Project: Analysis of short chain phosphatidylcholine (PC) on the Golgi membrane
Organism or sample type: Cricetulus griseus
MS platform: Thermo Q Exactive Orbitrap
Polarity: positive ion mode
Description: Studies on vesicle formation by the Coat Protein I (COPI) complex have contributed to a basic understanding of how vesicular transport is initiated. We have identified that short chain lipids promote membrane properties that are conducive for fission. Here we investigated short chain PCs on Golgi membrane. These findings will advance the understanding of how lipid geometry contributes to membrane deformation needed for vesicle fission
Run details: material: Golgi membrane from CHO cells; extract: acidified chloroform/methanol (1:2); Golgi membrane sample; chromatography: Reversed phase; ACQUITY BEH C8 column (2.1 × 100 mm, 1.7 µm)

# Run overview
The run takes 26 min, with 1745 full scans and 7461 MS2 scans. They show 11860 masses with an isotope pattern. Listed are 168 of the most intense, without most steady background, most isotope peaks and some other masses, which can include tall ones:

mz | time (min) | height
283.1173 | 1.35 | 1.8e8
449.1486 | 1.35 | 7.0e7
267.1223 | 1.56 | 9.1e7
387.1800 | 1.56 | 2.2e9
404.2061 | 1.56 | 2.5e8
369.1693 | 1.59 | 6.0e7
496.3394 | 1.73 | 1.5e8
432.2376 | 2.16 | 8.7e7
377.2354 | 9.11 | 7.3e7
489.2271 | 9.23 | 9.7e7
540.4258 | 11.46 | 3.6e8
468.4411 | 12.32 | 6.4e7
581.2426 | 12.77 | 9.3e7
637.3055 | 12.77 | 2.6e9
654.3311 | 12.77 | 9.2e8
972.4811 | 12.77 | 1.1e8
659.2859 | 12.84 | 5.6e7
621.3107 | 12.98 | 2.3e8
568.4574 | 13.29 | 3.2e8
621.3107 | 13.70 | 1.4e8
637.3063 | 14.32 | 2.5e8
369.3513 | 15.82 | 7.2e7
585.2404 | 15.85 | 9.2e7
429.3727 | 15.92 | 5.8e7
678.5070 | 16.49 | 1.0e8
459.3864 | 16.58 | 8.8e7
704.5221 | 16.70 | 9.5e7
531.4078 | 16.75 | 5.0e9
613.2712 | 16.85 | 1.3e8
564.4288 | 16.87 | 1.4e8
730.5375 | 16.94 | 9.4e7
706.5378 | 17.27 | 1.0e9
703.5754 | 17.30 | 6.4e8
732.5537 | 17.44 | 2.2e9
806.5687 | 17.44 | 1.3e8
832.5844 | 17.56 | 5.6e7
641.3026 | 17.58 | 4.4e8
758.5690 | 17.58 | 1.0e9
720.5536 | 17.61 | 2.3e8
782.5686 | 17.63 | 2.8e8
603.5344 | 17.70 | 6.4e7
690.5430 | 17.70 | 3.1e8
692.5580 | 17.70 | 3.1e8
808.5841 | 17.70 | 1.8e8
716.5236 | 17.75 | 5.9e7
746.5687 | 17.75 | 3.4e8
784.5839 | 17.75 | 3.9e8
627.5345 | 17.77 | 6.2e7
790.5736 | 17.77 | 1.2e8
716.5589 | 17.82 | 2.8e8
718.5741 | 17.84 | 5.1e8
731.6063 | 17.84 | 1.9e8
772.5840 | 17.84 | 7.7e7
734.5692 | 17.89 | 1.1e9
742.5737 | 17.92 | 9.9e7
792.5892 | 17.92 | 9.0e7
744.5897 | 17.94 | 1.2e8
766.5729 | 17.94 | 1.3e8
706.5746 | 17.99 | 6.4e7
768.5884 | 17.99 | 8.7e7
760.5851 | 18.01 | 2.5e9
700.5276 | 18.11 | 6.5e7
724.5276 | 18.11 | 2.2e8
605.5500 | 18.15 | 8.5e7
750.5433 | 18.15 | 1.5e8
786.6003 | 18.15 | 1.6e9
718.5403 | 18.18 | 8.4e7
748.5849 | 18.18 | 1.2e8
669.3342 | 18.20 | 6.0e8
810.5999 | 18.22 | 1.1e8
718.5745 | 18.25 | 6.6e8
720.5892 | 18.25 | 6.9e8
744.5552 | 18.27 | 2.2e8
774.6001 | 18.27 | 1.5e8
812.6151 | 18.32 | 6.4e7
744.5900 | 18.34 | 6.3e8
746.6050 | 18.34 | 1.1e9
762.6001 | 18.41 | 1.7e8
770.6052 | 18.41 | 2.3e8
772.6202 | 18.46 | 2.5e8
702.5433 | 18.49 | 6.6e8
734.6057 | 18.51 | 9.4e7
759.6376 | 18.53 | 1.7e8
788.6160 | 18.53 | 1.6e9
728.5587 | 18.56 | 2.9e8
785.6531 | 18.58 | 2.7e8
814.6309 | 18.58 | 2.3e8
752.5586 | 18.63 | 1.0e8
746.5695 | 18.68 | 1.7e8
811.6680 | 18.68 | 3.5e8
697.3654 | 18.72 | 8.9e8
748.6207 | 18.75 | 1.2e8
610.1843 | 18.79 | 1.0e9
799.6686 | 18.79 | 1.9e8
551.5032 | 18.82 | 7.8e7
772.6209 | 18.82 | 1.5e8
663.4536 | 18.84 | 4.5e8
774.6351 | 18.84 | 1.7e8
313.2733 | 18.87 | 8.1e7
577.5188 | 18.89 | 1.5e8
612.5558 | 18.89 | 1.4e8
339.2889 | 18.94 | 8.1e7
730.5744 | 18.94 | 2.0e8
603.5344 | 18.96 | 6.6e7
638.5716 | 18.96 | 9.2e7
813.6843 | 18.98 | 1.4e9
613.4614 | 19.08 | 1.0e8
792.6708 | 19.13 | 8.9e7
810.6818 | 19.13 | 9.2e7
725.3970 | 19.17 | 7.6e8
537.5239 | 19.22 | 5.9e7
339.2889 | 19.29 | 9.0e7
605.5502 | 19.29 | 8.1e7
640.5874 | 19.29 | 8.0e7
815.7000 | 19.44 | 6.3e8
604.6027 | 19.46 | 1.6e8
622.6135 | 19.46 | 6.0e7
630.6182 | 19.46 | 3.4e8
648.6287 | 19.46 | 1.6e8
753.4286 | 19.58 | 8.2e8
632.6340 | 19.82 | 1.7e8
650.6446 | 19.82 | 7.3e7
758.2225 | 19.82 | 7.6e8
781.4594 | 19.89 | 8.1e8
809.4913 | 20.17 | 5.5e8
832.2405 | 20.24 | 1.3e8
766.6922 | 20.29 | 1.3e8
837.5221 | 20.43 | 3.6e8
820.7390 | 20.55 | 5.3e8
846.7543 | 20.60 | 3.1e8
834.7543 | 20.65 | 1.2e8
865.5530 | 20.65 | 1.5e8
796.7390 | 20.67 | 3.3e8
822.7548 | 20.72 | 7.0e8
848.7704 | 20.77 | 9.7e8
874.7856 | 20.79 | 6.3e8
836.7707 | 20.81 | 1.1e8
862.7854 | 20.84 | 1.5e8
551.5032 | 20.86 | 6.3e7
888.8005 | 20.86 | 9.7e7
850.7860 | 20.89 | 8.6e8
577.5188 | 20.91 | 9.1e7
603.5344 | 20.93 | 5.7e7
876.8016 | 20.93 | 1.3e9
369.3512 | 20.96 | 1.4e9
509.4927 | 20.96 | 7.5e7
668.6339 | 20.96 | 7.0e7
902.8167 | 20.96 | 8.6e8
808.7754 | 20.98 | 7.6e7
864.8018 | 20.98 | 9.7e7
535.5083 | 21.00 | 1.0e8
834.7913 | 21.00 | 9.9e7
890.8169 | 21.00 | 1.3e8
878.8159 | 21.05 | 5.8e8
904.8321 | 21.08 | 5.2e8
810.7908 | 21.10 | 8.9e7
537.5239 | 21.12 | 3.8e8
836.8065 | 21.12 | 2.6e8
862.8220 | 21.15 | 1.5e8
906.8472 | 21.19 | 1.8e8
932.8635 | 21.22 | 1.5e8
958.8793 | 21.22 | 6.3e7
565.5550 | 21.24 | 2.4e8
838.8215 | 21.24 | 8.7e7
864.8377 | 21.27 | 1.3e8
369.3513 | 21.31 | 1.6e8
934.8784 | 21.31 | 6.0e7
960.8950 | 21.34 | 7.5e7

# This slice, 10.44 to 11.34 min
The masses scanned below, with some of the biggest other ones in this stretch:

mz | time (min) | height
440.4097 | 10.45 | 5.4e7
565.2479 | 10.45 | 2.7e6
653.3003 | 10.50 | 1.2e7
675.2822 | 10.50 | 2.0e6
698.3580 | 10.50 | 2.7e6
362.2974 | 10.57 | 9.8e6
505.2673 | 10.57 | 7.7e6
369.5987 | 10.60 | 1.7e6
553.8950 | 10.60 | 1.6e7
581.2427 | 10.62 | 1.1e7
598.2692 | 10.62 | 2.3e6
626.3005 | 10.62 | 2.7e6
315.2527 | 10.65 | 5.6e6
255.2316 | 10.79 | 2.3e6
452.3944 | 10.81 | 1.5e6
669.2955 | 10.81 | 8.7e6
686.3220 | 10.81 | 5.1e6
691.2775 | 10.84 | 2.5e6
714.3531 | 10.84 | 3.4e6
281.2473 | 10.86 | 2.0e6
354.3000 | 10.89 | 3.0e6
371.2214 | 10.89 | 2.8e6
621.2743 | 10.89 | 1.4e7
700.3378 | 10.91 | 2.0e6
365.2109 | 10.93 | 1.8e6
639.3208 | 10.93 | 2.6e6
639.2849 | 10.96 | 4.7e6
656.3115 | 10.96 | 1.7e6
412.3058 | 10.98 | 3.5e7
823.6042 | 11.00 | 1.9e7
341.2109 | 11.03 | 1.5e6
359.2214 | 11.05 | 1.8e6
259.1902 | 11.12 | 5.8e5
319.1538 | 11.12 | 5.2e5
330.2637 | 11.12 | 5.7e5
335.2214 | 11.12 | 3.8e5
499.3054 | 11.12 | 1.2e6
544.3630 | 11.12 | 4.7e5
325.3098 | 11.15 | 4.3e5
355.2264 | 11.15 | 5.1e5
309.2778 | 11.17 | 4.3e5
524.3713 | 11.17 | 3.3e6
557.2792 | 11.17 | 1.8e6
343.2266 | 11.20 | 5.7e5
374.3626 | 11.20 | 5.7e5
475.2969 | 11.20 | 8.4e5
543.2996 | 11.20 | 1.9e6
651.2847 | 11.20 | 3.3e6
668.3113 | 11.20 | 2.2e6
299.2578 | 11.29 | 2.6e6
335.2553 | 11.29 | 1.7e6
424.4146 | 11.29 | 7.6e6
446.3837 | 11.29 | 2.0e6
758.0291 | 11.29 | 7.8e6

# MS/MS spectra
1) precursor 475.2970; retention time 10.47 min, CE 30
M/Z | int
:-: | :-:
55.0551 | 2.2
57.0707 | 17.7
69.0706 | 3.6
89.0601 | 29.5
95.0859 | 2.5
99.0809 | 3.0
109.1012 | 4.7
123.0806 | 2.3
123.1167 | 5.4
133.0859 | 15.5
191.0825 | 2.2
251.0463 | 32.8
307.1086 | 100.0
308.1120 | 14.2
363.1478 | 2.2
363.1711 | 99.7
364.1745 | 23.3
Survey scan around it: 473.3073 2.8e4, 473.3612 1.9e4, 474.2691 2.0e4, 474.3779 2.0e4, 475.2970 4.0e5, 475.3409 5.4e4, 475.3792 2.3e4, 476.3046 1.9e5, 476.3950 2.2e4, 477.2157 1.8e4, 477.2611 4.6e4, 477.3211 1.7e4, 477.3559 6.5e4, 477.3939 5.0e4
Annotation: Assigned product ions: 251.0463 C12H12O4P+, 109.1012 C8H13+, 57.0707 C4H9+. Likely formula C28H43O4P ([M+H]+, ion C28H44O4P+).

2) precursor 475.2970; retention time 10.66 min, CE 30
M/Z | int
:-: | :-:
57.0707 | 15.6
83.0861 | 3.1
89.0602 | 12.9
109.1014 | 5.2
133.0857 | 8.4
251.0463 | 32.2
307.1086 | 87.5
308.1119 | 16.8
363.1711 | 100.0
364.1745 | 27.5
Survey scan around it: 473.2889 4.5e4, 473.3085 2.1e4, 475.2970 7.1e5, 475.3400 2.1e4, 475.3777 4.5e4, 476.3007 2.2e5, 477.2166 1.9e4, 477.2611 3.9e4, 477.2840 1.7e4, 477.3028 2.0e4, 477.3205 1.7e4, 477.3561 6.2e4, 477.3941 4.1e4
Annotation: Assigned product ions: 251.0463 C12H12O4P+, 109.1014 C8H13+, 57.0707 C4H9+. Likely formula C28H43O4P ([M+H]+, ion C28H44O4P+).

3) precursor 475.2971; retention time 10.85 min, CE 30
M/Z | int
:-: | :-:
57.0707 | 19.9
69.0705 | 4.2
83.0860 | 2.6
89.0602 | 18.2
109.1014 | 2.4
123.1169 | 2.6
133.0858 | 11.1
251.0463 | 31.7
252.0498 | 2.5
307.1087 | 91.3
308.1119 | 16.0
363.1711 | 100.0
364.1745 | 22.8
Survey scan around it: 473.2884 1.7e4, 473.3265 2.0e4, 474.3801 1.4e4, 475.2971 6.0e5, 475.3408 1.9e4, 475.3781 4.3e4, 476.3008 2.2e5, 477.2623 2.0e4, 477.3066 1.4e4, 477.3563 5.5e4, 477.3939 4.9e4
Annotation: Likely formula C28H43O4P ([M+H]+, ion C28H44O4P+).

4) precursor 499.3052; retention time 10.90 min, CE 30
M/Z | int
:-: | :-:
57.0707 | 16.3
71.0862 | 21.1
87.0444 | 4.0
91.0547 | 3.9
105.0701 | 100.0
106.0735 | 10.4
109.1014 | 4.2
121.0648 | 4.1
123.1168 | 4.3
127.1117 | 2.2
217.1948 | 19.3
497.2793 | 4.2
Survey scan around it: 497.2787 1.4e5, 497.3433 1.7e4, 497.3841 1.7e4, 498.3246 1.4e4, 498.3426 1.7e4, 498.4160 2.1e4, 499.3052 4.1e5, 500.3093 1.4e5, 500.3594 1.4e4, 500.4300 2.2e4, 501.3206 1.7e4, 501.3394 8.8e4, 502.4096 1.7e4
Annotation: Tentative formulas, best first: C30H43O6+ 0.80. If C30H43O6+: peaks explained: 217.1948 C16H25+, 105.0701 C8H9+, 71.0862 C5H11+.

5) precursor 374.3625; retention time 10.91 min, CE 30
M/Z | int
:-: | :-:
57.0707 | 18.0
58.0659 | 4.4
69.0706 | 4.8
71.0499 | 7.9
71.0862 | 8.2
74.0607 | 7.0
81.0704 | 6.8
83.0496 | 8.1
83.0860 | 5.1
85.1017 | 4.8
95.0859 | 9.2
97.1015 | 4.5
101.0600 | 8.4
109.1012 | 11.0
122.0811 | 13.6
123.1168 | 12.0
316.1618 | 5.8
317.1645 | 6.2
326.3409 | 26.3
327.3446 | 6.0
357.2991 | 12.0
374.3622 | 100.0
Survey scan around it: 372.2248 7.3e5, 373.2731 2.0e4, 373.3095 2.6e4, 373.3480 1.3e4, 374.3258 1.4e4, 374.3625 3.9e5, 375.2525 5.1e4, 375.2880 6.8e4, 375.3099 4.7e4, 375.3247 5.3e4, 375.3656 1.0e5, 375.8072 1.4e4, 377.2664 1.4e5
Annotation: Tentative composition C22H48NO3+. The call may need more than this one scan.
Chance of each structure for C22H47NO3 [M+H]+:
2-[hexadecyl-[2-(2-hydroxyethoxy)ethyl]amino]ethanol, CCCCCCCCCCCCCCCCN(CCO)CCOCCO (0.32)
something else (0.68)

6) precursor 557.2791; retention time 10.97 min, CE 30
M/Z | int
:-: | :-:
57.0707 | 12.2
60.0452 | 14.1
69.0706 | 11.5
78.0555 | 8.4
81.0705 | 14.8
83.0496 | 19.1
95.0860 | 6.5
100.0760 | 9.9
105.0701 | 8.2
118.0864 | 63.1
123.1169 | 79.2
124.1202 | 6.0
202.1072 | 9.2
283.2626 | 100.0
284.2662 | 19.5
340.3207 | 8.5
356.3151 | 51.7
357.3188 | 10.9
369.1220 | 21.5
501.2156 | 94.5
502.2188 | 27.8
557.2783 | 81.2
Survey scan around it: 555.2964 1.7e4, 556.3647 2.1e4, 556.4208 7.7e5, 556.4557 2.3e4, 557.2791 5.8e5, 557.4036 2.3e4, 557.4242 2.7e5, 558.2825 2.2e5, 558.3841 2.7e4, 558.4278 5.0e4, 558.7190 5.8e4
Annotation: Fragments with one fitting formula: 118.0864 C5H12NO2+, 100.0760 C5H10NO+, 83.0496 C5H7O+, 81.0705 C6H9+, 69.0706 C5H9+.

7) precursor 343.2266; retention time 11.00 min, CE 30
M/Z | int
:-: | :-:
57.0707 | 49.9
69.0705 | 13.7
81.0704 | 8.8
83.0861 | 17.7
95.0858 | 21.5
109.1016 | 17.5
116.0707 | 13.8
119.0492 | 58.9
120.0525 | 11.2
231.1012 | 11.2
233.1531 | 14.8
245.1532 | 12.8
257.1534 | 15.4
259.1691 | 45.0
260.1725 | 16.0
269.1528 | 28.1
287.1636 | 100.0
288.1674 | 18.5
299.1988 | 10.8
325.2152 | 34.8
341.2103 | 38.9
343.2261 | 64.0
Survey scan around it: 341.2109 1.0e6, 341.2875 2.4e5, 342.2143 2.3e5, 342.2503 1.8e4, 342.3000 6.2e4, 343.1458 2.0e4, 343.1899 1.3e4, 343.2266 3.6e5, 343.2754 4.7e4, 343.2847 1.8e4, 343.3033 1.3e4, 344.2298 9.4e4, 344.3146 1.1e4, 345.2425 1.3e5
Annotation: Assigned product ions: 259.1691 C17H23O2+, 119.0492 C8H7O+, 109.1016 C8H13+, 95.0858 C7H11+, 83.0861 C6H11+, 57.0707 C4H9+. The ion is C22H31O3+.
Chance of each structure for C22H30O3 [M+H]+:
CCCCCc1cc2c(c(O)c1C=O)C1C=C(C)CCC1C(C)(C)O2 (0.16)
CCCCCc1cc(O)c2c(c1C=O)OC(C)(C)C1CCC(C)=CC21 (0.09)
CCCCCc1cc2c(c(O)c1C=O)C=CC(C)(CCC=C(C)C)O2 (0.05)
something else (0.70)

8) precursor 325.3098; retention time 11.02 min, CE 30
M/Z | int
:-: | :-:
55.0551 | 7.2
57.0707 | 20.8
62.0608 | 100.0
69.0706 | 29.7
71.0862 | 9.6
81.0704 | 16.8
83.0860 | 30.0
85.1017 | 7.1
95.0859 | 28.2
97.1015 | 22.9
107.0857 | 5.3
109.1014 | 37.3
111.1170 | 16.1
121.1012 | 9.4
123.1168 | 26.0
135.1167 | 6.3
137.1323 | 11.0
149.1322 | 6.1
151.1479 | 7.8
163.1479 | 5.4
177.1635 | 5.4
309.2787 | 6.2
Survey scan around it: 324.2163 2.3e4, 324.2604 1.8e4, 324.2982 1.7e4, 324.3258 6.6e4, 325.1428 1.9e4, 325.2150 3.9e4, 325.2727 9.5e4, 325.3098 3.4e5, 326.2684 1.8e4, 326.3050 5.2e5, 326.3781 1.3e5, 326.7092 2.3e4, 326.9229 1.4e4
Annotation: Peaks explained: 109.1014 C8H13+, 95.0859 C7H11+, 83.0860 C6H11+, 69.0706 C5H9+. The ion is C21H41O2+. Likely class: Fatty Acyls.

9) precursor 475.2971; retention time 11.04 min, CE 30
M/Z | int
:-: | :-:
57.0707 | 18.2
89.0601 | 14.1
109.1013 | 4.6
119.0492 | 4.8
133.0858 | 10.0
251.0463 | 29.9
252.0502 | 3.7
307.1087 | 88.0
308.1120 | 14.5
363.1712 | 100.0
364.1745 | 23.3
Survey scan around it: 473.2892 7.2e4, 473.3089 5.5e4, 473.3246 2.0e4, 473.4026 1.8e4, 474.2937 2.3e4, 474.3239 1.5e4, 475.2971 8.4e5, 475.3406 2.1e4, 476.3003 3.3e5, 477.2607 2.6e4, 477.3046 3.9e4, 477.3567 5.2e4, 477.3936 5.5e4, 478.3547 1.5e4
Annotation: Fragments: 251.0463 C12H12O4P+, 119.0492 C8H7O+, 109.1013 C8H13+, 57.0707 C4H9+. Likely formula C28H43O4P ([M+H]+, ion C28H44O4P+).

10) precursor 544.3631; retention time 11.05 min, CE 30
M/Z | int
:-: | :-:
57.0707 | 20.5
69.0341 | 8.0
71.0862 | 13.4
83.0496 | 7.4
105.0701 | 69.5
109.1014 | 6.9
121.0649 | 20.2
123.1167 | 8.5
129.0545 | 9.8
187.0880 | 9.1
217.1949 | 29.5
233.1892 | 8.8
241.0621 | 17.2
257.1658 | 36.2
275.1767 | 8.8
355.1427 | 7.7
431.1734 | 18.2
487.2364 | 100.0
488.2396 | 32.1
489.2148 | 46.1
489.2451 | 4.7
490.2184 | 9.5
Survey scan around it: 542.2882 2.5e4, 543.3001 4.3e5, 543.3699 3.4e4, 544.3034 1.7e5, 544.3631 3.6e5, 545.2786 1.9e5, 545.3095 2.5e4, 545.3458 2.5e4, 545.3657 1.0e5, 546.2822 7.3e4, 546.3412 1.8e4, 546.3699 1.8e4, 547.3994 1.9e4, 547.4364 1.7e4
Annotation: Fragments with one fitting formula: 129.0545 C6H9O3+, 121.0649 C8H9O+, 105.0701 C8H9+, 71.0862 C5H11+, 69.0341 C4H5O+.

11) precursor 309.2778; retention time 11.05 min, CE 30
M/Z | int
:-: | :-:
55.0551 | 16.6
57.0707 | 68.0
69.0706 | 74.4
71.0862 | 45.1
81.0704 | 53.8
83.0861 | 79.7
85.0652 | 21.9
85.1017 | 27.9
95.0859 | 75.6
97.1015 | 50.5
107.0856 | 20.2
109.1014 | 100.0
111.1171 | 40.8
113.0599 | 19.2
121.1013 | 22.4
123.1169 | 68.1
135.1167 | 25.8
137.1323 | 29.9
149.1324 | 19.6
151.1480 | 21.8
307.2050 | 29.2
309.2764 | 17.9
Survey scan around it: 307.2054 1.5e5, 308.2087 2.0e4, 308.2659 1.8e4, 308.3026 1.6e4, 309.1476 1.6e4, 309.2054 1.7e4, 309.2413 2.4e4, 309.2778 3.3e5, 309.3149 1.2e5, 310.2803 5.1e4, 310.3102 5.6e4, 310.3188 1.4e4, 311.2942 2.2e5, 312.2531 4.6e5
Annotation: Assigned ions: 109.1014 C8H13+, 95.0859 C7H11+, 83.0861 C6H11+, 81.0704 C6H9+, 69.0706 C5H9+, 57.0707 C4H9+. The ion is C20H37O2+. Likely class: Fatty Acyls.

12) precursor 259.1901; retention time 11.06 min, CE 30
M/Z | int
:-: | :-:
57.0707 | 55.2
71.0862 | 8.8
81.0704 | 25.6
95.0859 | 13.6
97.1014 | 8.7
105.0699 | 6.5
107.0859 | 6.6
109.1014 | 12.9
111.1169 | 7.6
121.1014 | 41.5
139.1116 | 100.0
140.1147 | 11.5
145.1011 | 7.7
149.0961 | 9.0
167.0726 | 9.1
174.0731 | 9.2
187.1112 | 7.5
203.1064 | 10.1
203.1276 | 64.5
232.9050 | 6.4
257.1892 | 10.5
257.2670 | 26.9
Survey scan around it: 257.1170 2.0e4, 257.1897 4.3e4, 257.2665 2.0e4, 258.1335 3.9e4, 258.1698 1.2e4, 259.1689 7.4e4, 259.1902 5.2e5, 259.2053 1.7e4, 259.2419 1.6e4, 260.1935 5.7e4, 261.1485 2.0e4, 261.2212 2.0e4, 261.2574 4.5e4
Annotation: Assigned ions: 203.1276 C10H19O4+, 139.1116 C9H15O+. Likely formula C14H26O4 ([M+H]+, ion C14H27O4+). Likely class: Fatty Acyls.

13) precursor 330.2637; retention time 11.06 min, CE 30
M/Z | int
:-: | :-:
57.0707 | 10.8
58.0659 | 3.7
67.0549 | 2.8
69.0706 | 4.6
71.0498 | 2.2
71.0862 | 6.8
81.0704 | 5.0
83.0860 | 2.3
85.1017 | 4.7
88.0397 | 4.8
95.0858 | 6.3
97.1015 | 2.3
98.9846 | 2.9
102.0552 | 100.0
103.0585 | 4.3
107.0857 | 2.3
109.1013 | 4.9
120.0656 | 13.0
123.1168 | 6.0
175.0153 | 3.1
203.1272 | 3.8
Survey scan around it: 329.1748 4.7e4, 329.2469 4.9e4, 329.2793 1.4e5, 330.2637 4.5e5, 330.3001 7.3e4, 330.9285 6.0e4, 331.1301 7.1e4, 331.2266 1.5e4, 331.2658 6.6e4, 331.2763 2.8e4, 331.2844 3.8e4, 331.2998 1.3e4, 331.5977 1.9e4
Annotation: Assigned product ions: 120.0656 C4H10NO3+, 102.0552 C4H8NO2+, 57.0707 C4H9+. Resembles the [M+H]+ spectrum of GABA-C14:0 (CCCCCCCCCCCCCC(=O)NCCCC(=O)O, m/z 314.2690); the precursor differs by +O. 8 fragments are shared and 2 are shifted. Formula C18H35NO4, [M+H]+. Most simply an extra oxygen (hydroxylated or oxidized form), position undetermined. The scaffold is a hypothesis.

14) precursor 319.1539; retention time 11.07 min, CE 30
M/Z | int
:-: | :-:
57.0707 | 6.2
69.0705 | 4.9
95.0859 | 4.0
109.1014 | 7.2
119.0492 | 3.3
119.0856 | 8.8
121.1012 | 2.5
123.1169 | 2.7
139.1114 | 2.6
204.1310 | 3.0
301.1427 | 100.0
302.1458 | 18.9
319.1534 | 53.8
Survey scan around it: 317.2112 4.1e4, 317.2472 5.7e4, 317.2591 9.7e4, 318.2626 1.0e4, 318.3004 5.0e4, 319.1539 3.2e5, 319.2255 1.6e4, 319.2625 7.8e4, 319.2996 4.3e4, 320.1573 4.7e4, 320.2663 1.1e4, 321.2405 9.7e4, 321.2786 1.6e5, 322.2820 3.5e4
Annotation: Tentative composition C18H23O5+. The call may need more than this one scan.

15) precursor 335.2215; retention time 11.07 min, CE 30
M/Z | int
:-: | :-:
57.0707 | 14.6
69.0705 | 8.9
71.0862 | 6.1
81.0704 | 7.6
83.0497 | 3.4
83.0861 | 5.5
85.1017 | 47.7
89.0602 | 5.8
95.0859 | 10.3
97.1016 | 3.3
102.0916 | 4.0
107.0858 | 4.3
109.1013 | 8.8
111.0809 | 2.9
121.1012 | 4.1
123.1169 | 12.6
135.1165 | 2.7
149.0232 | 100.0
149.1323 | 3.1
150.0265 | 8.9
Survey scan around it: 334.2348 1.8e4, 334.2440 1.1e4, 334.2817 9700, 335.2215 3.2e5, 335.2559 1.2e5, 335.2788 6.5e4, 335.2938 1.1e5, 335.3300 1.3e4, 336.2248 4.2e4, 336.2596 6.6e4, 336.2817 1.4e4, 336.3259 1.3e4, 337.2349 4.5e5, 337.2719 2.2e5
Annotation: Fragment formulas: 149.0232 C8H5O3+, 85.1017 C6H13+, 57.0707 C4H9+. Likely formula C20H30O4 ([M+H]+, ion C20H31O4+).

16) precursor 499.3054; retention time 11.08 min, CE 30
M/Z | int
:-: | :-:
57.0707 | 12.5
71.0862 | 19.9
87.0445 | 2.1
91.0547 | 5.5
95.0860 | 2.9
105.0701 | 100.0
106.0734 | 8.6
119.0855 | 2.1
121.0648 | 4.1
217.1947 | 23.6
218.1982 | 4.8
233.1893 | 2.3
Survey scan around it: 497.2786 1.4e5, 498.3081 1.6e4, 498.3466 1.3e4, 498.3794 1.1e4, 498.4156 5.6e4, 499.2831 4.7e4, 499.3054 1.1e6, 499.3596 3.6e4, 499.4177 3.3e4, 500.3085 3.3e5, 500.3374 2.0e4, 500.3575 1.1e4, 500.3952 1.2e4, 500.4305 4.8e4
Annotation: Tentative formulas, best first: C30H43O6+ 0.77. If C30H43O6+: fragment formulas: 217.1947 C16H25+, 105.0701 C8H9+, 71.0862 C5H11+.

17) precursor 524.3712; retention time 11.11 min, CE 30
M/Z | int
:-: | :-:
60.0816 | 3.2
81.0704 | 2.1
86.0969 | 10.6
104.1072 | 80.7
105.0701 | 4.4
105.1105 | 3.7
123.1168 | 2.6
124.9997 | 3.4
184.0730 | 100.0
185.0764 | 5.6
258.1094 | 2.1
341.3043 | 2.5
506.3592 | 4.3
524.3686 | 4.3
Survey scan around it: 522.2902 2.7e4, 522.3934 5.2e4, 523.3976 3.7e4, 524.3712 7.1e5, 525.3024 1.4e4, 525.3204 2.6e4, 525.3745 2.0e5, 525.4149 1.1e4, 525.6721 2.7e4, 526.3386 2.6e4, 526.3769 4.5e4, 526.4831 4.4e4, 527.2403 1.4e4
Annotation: Fragment formulas: 184.0730 C5H15NO4P+, 104.1072 C5H14NO+, 86.0969 C5H12N+. [M+H]+ of LPC 18:0, C26H54NO7P (rule-based lipid annotation).

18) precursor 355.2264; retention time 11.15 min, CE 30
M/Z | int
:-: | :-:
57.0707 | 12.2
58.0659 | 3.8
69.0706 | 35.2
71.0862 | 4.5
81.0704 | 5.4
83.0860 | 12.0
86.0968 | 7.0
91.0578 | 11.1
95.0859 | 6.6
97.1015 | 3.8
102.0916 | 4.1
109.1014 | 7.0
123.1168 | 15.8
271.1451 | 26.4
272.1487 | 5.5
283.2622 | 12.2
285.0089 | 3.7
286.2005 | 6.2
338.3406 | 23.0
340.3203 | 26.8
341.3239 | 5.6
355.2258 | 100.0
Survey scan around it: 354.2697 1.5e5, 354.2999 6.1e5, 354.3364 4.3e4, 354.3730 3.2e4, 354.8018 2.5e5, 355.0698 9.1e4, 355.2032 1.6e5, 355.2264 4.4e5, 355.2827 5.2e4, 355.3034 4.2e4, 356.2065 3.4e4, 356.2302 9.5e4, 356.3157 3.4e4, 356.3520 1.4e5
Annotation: Fragments with one fitting formula: 109.1014 C8H13+, 95.0859 C7H11+, 86.0968 C5H12N+, 83.0860 C6H11+, 69.0706 C5H9+. Commonly read as 86.0968 (leucine or isoleucine immonium), though other structures fit. The spectrum may be mixed.

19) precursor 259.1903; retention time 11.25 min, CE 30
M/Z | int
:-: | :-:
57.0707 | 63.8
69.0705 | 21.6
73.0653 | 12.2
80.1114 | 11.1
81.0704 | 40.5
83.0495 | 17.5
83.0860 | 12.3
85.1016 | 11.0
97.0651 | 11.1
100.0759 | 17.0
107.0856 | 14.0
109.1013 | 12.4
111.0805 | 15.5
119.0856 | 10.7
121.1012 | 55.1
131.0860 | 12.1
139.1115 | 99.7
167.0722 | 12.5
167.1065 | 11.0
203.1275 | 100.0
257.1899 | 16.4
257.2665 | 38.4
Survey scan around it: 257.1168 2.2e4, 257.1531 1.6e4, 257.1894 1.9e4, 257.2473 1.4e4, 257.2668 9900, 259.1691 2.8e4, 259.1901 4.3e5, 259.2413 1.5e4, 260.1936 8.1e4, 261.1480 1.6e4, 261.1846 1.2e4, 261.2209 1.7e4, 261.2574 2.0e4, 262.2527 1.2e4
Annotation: Likely formula C14H26O4 ([M+H]+, ion C14H27O4+). Likely class: Fatty Acyls.

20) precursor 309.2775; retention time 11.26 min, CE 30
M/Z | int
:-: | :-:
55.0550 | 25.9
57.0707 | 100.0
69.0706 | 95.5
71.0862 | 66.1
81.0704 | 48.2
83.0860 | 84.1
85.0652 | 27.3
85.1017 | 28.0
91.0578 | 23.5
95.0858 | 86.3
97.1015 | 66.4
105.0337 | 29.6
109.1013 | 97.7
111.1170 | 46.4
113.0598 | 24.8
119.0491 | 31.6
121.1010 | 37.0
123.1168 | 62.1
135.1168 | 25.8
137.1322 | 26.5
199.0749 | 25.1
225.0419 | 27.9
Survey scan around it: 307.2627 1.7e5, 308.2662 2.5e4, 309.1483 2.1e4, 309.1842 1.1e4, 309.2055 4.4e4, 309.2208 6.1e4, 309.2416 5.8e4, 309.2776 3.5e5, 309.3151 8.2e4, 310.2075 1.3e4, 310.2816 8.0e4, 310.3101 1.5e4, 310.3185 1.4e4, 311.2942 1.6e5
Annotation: Fragments: 109.1013 C8H13+, 69.0706 C5H9+, 57.0707 C4H9+. The ion is C20H37O2+. Likely class: Fatty Acyls.

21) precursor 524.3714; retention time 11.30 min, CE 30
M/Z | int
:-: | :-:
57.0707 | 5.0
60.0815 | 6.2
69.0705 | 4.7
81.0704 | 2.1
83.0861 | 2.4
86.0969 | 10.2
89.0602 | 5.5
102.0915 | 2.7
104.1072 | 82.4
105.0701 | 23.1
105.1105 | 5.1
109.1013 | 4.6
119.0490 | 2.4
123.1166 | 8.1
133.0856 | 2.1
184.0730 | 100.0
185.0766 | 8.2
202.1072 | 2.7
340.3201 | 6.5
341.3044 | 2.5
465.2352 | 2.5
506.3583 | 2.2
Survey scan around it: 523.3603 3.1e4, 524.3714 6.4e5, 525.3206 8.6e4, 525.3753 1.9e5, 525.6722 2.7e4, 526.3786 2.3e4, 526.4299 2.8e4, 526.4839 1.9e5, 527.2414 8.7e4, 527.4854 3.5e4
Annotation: Assigned ions: 184.0730 C5H15NO4P+, 105.0701 C8H9+, 104.1072 C5H14NO+. LPC 18:0, C26H54NO7P, [M+H]+; lysophosphatidylcholine by its class-specific fragments.

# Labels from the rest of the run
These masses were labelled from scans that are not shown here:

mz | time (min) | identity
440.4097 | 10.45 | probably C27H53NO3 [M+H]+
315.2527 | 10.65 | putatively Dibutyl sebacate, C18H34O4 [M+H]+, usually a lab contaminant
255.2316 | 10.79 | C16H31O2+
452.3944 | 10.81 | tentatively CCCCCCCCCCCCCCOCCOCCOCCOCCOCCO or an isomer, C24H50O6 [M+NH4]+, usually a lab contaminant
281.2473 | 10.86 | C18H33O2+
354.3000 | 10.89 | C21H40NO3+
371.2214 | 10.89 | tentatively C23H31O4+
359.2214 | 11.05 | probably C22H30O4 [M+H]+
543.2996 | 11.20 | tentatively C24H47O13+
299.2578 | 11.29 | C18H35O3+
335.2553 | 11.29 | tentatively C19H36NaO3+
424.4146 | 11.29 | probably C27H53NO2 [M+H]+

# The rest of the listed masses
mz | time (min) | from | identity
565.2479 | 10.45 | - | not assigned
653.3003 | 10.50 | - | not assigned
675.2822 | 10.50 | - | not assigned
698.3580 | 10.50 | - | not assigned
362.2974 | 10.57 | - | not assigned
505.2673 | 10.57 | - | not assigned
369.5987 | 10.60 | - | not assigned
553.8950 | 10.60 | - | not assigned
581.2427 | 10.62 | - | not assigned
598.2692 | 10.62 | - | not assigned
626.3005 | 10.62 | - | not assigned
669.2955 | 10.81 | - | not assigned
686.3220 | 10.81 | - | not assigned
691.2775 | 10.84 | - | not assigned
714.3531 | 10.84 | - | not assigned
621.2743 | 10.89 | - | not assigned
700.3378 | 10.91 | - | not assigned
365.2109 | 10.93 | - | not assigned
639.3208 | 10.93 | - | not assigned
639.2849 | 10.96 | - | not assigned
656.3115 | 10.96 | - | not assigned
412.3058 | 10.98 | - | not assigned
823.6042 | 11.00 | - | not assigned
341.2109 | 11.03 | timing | probably [M+H-H2O]+ of the molecule that gives 359.2214 (C22H30O4)
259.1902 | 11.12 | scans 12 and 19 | probably C14H26O4 [M+H]+
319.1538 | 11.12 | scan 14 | tentatively C18H23O5+
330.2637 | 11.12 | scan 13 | probably C18H35NO4 [M+H]+
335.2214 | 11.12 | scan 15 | probably C20H30O4 [M+H]+
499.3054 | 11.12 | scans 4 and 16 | not assigned
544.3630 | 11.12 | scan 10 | not assigned
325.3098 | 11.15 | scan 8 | C21H41O2+
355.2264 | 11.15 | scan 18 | not assigned
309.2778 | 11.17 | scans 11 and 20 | C20H37O2+
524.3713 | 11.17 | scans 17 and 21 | LPC 18:0, C26H54NO7P [M+H]+
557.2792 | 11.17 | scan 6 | not assigned
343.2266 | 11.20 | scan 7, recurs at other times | C22H31O3+ (perhaps background, or a peak's tail)
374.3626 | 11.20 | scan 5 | tentatively C22H48NO3+
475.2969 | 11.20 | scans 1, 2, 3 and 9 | probably C28H43O4P [M+H]+
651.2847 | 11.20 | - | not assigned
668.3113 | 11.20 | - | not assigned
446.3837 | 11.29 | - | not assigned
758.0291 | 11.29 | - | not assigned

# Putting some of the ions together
- At 11.05 min, 2 masses probably come from one molecule, C22H30O4: 359.2214 [M+H]+ and 341.2109 [M+H-H2O]+.